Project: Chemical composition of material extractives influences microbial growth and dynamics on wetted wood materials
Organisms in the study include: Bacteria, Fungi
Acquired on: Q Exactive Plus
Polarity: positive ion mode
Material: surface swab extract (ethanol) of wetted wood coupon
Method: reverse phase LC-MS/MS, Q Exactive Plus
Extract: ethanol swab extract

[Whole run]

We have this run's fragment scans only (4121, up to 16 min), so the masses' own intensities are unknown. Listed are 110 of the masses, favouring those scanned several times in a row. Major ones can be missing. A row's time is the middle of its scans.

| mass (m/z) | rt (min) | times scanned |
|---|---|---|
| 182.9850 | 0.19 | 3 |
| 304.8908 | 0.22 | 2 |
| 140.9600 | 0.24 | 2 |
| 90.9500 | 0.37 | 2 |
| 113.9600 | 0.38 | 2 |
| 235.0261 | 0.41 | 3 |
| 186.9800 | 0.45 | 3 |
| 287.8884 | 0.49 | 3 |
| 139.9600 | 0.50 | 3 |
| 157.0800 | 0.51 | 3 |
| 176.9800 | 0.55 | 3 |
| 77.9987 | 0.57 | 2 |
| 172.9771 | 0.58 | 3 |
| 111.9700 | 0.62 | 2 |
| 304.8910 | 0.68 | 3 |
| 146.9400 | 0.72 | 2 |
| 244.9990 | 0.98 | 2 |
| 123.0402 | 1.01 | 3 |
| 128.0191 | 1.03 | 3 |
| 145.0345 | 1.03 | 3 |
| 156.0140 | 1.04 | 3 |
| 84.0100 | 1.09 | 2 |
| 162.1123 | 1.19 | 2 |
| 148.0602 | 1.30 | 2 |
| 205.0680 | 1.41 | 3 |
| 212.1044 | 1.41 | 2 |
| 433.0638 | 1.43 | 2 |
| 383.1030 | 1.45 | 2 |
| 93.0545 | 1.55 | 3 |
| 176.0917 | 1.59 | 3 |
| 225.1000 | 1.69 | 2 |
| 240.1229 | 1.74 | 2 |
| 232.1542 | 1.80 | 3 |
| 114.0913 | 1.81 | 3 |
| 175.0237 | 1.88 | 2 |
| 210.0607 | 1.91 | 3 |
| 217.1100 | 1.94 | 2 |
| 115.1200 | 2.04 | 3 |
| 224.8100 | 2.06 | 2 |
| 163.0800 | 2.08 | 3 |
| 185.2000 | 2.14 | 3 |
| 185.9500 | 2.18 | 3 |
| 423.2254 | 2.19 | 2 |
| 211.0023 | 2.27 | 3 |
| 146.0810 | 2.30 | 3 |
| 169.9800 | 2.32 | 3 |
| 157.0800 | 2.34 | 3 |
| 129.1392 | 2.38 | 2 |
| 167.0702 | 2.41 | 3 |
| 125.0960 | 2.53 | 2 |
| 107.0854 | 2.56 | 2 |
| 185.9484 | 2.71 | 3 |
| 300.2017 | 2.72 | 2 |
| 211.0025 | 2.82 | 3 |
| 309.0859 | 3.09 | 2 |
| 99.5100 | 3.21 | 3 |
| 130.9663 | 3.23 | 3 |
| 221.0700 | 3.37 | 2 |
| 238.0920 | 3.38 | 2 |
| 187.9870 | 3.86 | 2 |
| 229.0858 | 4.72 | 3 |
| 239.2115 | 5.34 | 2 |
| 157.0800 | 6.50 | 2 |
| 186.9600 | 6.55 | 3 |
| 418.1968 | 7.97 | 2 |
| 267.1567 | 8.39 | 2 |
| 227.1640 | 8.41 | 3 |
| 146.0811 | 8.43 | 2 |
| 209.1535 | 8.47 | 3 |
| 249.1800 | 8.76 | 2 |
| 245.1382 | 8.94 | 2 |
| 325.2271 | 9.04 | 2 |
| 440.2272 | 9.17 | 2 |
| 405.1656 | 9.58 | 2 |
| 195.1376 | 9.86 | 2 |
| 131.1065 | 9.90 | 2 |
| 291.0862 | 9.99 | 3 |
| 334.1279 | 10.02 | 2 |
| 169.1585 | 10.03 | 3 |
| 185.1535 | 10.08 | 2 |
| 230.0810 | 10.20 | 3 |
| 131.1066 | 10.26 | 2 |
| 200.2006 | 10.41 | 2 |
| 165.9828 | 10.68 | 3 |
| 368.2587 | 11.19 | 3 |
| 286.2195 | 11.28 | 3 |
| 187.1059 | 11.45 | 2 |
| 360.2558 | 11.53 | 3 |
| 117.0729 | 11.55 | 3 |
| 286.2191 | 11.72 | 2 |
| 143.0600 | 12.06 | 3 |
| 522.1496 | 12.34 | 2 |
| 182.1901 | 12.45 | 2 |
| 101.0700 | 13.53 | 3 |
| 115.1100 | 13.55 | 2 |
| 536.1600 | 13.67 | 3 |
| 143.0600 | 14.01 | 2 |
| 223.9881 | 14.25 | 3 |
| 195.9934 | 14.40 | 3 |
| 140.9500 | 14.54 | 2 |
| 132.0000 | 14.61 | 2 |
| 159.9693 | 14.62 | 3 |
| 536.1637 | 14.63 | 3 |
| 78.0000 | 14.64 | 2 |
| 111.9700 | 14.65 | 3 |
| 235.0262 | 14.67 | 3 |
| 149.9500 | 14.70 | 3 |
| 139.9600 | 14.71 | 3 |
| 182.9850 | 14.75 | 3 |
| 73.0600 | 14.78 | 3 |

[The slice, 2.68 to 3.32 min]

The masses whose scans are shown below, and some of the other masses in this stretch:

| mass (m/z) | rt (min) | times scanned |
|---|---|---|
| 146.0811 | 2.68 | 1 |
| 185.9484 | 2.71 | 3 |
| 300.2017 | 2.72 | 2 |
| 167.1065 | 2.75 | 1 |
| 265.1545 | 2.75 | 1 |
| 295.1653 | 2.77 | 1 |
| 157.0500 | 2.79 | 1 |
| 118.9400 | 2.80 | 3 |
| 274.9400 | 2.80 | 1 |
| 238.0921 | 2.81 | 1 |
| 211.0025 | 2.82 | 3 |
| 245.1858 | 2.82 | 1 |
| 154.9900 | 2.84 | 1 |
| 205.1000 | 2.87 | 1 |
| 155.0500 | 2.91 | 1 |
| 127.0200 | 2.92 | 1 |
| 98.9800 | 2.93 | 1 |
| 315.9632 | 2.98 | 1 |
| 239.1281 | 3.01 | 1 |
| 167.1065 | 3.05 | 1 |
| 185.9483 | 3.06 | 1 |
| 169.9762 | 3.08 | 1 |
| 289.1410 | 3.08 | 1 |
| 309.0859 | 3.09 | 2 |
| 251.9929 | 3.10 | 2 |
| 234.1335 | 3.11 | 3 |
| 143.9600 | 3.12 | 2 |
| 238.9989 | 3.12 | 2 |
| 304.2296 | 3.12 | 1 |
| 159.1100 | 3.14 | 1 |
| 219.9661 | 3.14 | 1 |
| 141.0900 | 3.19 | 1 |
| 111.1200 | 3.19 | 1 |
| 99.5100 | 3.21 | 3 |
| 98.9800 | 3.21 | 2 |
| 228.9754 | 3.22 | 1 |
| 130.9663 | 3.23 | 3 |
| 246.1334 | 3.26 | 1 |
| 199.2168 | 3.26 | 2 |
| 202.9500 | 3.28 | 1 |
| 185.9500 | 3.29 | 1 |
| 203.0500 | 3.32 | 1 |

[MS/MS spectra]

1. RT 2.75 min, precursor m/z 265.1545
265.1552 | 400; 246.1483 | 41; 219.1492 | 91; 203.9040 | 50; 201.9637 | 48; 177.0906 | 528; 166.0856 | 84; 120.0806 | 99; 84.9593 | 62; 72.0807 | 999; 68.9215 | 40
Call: Ion formula C14H21N2O3+; adduct and structure open.
Fragment ions:
72.0807 C4H10N+
120.0806 C8H10N+
166.0856 C9H12NO2+
177.0906 C11H13O2+
219.1492 C13H19N2O+
265.1552 C14H21N2O3+ (precursor)

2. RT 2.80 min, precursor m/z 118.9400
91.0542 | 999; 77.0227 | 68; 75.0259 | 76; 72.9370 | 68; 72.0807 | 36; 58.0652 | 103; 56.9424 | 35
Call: Not annotated.

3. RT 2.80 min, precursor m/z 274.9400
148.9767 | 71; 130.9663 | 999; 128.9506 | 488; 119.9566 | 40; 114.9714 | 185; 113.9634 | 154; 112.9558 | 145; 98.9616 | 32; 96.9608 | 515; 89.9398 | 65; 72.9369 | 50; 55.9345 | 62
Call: Reads as inorganic or metal-containing ion.

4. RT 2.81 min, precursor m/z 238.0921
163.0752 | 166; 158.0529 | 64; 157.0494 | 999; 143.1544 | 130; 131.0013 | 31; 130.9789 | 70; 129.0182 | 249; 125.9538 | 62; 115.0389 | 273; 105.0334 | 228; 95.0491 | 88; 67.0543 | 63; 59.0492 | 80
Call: Ion C8H16NO7+, likely [M+NH4]+ of C8H12O7; structure open. Likely class: Carboxylic acids and derivatives.
Fragment ions:
59.0492 C3H7O+
67.0543 C5H7+
95.0491 C6H7O+
105.0334 C7H5O+
115.0389 C5H7O3+
129.0182 C5H5O4+
157.0494 C7H9O4+

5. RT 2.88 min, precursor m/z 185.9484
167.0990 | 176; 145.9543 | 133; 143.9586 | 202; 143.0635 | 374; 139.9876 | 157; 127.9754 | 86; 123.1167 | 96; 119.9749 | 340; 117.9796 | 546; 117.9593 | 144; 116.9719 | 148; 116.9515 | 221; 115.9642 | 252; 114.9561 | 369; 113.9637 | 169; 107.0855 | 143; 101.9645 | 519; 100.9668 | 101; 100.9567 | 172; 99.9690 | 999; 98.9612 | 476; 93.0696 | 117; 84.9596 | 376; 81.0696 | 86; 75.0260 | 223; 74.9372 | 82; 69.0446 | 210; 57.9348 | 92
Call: Reads as inorganic or metal-containing ion.

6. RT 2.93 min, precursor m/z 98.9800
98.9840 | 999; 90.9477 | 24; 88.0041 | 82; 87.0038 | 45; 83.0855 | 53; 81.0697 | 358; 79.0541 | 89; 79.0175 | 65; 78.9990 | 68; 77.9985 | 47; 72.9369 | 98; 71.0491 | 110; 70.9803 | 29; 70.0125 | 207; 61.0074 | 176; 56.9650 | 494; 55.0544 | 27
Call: Unknown.

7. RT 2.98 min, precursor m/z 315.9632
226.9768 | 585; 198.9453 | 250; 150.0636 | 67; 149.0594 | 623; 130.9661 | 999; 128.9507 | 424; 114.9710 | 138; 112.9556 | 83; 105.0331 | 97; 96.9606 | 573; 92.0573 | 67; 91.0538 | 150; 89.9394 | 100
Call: Reads as inorganic or metal-containing ion.

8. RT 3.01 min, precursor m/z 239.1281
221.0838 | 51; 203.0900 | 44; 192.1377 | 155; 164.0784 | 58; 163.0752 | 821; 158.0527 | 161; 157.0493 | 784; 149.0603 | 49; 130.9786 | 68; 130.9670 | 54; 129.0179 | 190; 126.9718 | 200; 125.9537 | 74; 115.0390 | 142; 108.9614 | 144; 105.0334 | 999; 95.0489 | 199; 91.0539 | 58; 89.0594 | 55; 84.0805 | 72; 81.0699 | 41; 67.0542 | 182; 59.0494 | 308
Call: Ion C13H19O4+, likely [M+H]+ of C13H18O4; structure open. A better scan would help confirm this.
Structure candidates for C13H18O4 [M+H]+, most likely first:
2-[2-(2-methoxyethoxy)ethoxy]-1-phenylethanone, COCCOCCOCC(=O)c1ccccc1 0.12
1-(2-hydroxypropoxy)propan-2-yl benzoate, CC(O)COCC(C)OC(=O)c1ccccc1 0.08
something else 0.80
Fragment ions:
59.0494 C3H7O+
67.0542 C5H7+
81.0699 C6H9+
89.0594 C4H9O2+
91.0539 C7H7+
95.0489 C6H7O+
105.0334 C7H5O+
115.0390 C5H7O3+
129.0179 C5H5O4+
149.0603 C9H9O2+
157.0493 C7H9O4+
163.0752 C10H11O2+

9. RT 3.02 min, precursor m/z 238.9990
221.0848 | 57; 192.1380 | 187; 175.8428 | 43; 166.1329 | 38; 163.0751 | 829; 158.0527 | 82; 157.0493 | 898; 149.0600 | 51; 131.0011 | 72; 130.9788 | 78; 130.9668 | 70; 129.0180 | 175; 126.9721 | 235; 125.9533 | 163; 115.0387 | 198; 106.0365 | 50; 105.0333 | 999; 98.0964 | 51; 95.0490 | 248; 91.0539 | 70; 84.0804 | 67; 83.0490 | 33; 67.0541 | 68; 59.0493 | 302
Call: By mass alone: 59.0493 C3H7O+.

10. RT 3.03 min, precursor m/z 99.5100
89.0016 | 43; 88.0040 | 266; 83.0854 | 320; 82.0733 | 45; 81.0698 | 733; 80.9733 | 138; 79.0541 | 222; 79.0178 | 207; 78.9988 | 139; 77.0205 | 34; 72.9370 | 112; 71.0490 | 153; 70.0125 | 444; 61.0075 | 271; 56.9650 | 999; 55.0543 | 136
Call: Unassigned.

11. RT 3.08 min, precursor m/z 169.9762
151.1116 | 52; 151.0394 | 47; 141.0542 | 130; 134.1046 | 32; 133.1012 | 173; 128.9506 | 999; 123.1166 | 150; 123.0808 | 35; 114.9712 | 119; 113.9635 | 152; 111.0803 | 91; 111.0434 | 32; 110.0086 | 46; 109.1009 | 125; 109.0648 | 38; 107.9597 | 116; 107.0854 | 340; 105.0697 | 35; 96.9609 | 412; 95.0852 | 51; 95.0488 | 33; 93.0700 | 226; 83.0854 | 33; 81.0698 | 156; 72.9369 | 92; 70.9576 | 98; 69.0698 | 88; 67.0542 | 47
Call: Likely iron adduct ion: FeC4H6N2O2+. A better scan would help confirm this.

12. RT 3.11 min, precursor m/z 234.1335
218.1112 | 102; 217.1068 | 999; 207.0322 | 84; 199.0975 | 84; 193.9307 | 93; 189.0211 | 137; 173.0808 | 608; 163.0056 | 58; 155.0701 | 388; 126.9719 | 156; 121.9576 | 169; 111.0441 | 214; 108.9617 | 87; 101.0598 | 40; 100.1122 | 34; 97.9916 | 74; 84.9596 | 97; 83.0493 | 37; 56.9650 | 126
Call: Tentatively Lactone G (AA-DEG), O=C1CCCCC(=O)OCCOCCO1 or a related isomer (C10H16O5, [M+NH4]+). Likely class: Carboxylic acids and derivatives.
Structure candidates for C10H16O5 [M+NH4]+, most likely first:
Lactone G (AA-DEG), O=C1CCCCC(=O)OCCOCCO1 0.44
something else 0.56
Fragment ions:
111.0441 C6H7O2+
155.0701 C8H11O3+
173.0808 C8H13O4+
199.0975 C10H15O4+
217.1068 C10H17O5+

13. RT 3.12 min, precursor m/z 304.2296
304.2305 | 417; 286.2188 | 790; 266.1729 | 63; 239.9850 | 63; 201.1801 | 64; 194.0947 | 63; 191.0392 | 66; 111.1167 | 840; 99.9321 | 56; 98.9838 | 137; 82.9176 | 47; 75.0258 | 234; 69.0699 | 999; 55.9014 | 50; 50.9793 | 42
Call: Precursor loses H2O to 286.2188. Formula candidates: C19H30NO2+ 0.74; C16H34NO2S+ 0.26. The first would be C19H29NO2 as [M+H]+. Under C19H30NO2+: fragment formulas: 286.2188 C19H28NO+, 111.1167 C8H15+, 69.0699 C5H9+.

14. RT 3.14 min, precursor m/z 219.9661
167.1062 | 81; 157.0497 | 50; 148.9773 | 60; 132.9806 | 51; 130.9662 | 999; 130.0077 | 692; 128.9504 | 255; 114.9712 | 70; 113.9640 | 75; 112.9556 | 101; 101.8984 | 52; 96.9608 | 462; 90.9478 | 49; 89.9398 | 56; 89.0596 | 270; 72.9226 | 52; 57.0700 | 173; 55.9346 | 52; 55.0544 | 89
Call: Likely iron adduct ion: FeC5H8O6+.

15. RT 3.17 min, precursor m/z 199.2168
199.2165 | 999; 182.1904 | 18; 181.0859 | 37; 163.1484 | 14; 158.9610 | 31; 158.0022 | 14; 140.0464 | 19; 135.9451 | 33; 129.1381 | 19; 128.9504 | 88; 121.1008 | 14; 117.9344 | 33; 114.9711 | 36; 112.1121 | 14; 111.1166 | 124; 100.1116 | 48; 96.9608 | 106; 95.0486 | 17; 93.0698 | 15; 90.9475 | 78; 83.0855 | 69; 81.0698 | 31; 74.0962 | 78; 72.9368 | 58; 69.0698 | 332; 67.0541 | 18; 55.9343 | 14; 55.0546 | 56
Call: Ion C12H27N2+, likely [M+H]+ of C12H26N2; structure open.
Fragment ions:
55.0546 C4H7+
67.0541 C5H7+
69.0698 C5H9+
74.0962 C4H12N+
81.0698 C6H9+
83.0855 C6H11+
93.0698 C7H9+
100.1116 C6H14N+
111.1166 C8H15+
112.1121 C7H14N+
129.1381 C7H17N2+
182.1904 C12H24N+
199.2165 C12H27N2+ (precursor)

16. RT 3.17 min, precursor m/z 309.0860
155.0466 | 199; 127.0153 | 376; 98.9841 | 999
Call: Ion formula C8H23O8P2+; adduct and structure open.
Fragment ions:
98.9841 H4O4P+
127.0153 C2H8O4P+
155.0466 C4H12O4P+

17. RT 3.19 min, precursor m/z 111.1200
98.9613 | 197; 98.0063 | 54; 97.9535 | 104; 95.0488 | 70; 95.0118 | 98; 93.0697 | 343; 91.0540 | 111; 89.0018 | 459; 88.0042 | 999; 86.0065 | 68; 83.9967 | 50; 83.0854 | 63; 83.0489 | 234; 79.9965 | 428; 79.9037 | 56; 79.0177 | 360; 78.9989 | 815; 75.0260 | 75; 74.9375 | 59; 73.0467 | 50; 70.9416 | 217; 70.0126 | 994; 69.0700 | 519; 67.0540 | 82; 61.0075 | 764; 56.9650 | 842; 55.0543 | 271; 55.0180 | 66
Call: Not annotated.

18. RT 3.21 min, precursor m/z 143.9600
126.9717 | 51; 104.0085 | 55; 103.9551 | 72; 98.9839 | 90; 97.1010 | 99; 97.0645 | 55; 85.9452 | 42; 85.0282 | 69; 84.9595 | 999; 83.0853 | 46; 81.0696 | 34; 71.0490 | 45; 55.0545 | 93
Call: Unknown.

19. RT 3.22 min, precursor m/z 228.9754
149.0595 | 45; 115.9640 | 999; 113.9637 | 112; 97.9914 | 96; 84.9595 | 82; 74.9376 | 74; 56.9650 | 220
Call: Reads as inorganic or metal-containing ion.

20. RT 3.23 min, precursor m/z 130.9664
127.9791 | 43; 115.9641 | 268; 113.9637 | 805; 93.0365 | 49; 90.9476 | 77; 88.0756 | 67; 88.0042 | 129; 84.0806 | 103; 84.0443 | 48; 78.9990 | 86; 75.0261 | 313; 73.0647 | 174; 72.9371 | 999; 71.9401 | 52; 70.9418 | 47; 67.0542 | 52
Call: Likely iron adduct ion: FeC2H5NO2+.

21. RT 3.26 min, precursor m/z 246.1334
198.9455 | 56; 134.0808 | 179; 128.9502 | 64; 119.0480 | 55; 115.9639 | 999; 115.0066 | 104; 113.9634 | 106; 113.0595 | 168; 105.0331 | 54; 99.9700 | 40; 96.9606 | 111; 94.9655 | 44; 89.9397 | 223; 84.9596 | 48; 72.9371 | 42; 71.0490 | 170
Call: Ion formula C11H20NO5+; adduct and structure open. A better scan would help confirm this. Much of the strong signal is not assigned to this ion.

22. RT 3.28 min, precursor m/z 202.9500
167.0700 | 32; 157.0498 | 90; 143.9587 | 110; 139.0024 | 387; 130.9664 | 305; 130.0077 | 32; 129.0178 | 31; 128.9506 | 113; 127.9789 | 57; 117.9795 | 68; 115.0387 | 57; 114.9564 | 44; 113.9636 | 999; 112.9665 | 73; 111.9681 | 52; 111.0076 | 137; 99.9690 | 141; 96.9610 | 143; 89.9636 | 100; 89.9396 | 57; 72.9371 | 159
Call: Reads as inorganic or metal-containing ion.

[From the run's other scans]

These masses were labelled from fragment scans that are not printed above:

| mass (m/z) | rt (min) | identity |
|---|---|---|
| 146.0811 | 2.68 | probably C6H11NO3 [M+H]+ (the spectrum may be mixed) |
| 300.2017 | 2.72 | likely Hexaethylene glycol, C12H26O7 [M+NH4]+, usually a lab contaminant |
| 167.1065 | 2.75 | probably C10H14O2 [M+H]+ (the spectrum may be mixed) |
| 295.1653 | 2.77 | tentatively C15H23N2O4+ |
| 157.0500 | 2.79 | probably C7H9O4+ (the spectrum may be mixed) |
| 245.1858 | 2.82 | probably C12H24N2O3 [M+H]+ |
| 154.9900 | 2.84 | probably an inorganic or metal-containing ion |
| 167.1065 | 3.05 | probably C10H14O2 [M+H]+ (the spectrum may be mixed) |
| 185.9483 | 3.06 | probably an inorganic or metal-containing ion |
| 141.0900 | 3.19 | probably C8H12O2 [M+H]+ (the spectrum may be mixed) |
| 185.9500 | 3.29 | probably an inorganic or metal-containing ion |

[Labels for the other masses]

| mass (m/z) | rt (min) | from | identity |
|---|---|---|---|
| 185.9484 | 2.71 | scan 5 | probably an inorganic or metal-containing ion |
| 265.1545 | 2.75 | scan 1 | C14H21N2O3+ |
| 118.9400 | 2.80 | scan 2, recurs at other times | no label (perhaps background, or a peak's tail) |
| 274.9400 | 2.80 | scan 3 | probably an inorganic or metal-containing ion |
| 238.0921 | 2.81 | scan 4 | probably C8H12O7 [M+NH4]+ |
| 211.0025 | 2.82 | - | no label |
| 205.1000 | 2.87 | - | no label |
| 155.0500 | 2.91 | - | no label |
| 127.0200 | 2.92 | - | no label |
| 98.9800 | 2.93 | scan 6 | no label |
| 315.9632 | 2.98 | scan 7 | probably an inorganic or metal-containing ion |
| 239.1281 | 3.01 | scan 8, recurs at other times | probably C13H18O4 [M+H]+ (perhaps background, or a peak's tail) |
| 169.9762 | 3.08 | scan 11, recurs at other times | probably an iron adduct ion (perhaps background, or a peak's tail) |
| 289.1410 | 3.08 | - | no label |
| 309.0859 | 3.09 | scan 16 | C8H23O8P2+ |
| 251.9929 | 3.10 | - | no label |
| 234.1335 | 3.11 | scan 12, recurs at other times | tentatively Lactone G (AA-DEG) or an isomer, C10H16O5 [M+NH4]+, usually a lab contaminant (perhaps background, or a peak's tail) |
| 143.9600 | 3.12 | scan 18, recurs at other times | no label (perhaps background, or a peak's tail) |
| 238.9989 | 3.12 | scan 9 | no label |
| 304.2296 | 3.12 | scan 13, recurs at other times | no label (perhaps background, or a peak's tail) |
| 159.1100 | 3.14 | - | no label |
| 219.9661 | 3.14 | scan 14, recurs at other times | probably an iron adduct ion (perhaps background, or a peak's tail) |
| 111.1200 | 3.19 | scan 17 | no label |
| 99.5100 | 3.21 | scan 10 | no label |
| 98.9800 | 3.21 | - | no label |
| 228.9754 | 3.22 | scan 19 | probably an inorganic or metal-containing ion |
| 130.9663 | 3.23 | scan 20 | probably an iron adduct ion |
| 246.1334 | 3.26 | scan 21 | probably C11H20NO5+ (the spectrum may be mixed) |
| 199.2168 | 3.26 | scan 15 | probably C12H26N2 [M+H]+ |
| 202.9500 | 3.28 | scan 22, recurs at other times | probably an inorganic or metal-containing ion (perhaps background, or a peak's tail) |
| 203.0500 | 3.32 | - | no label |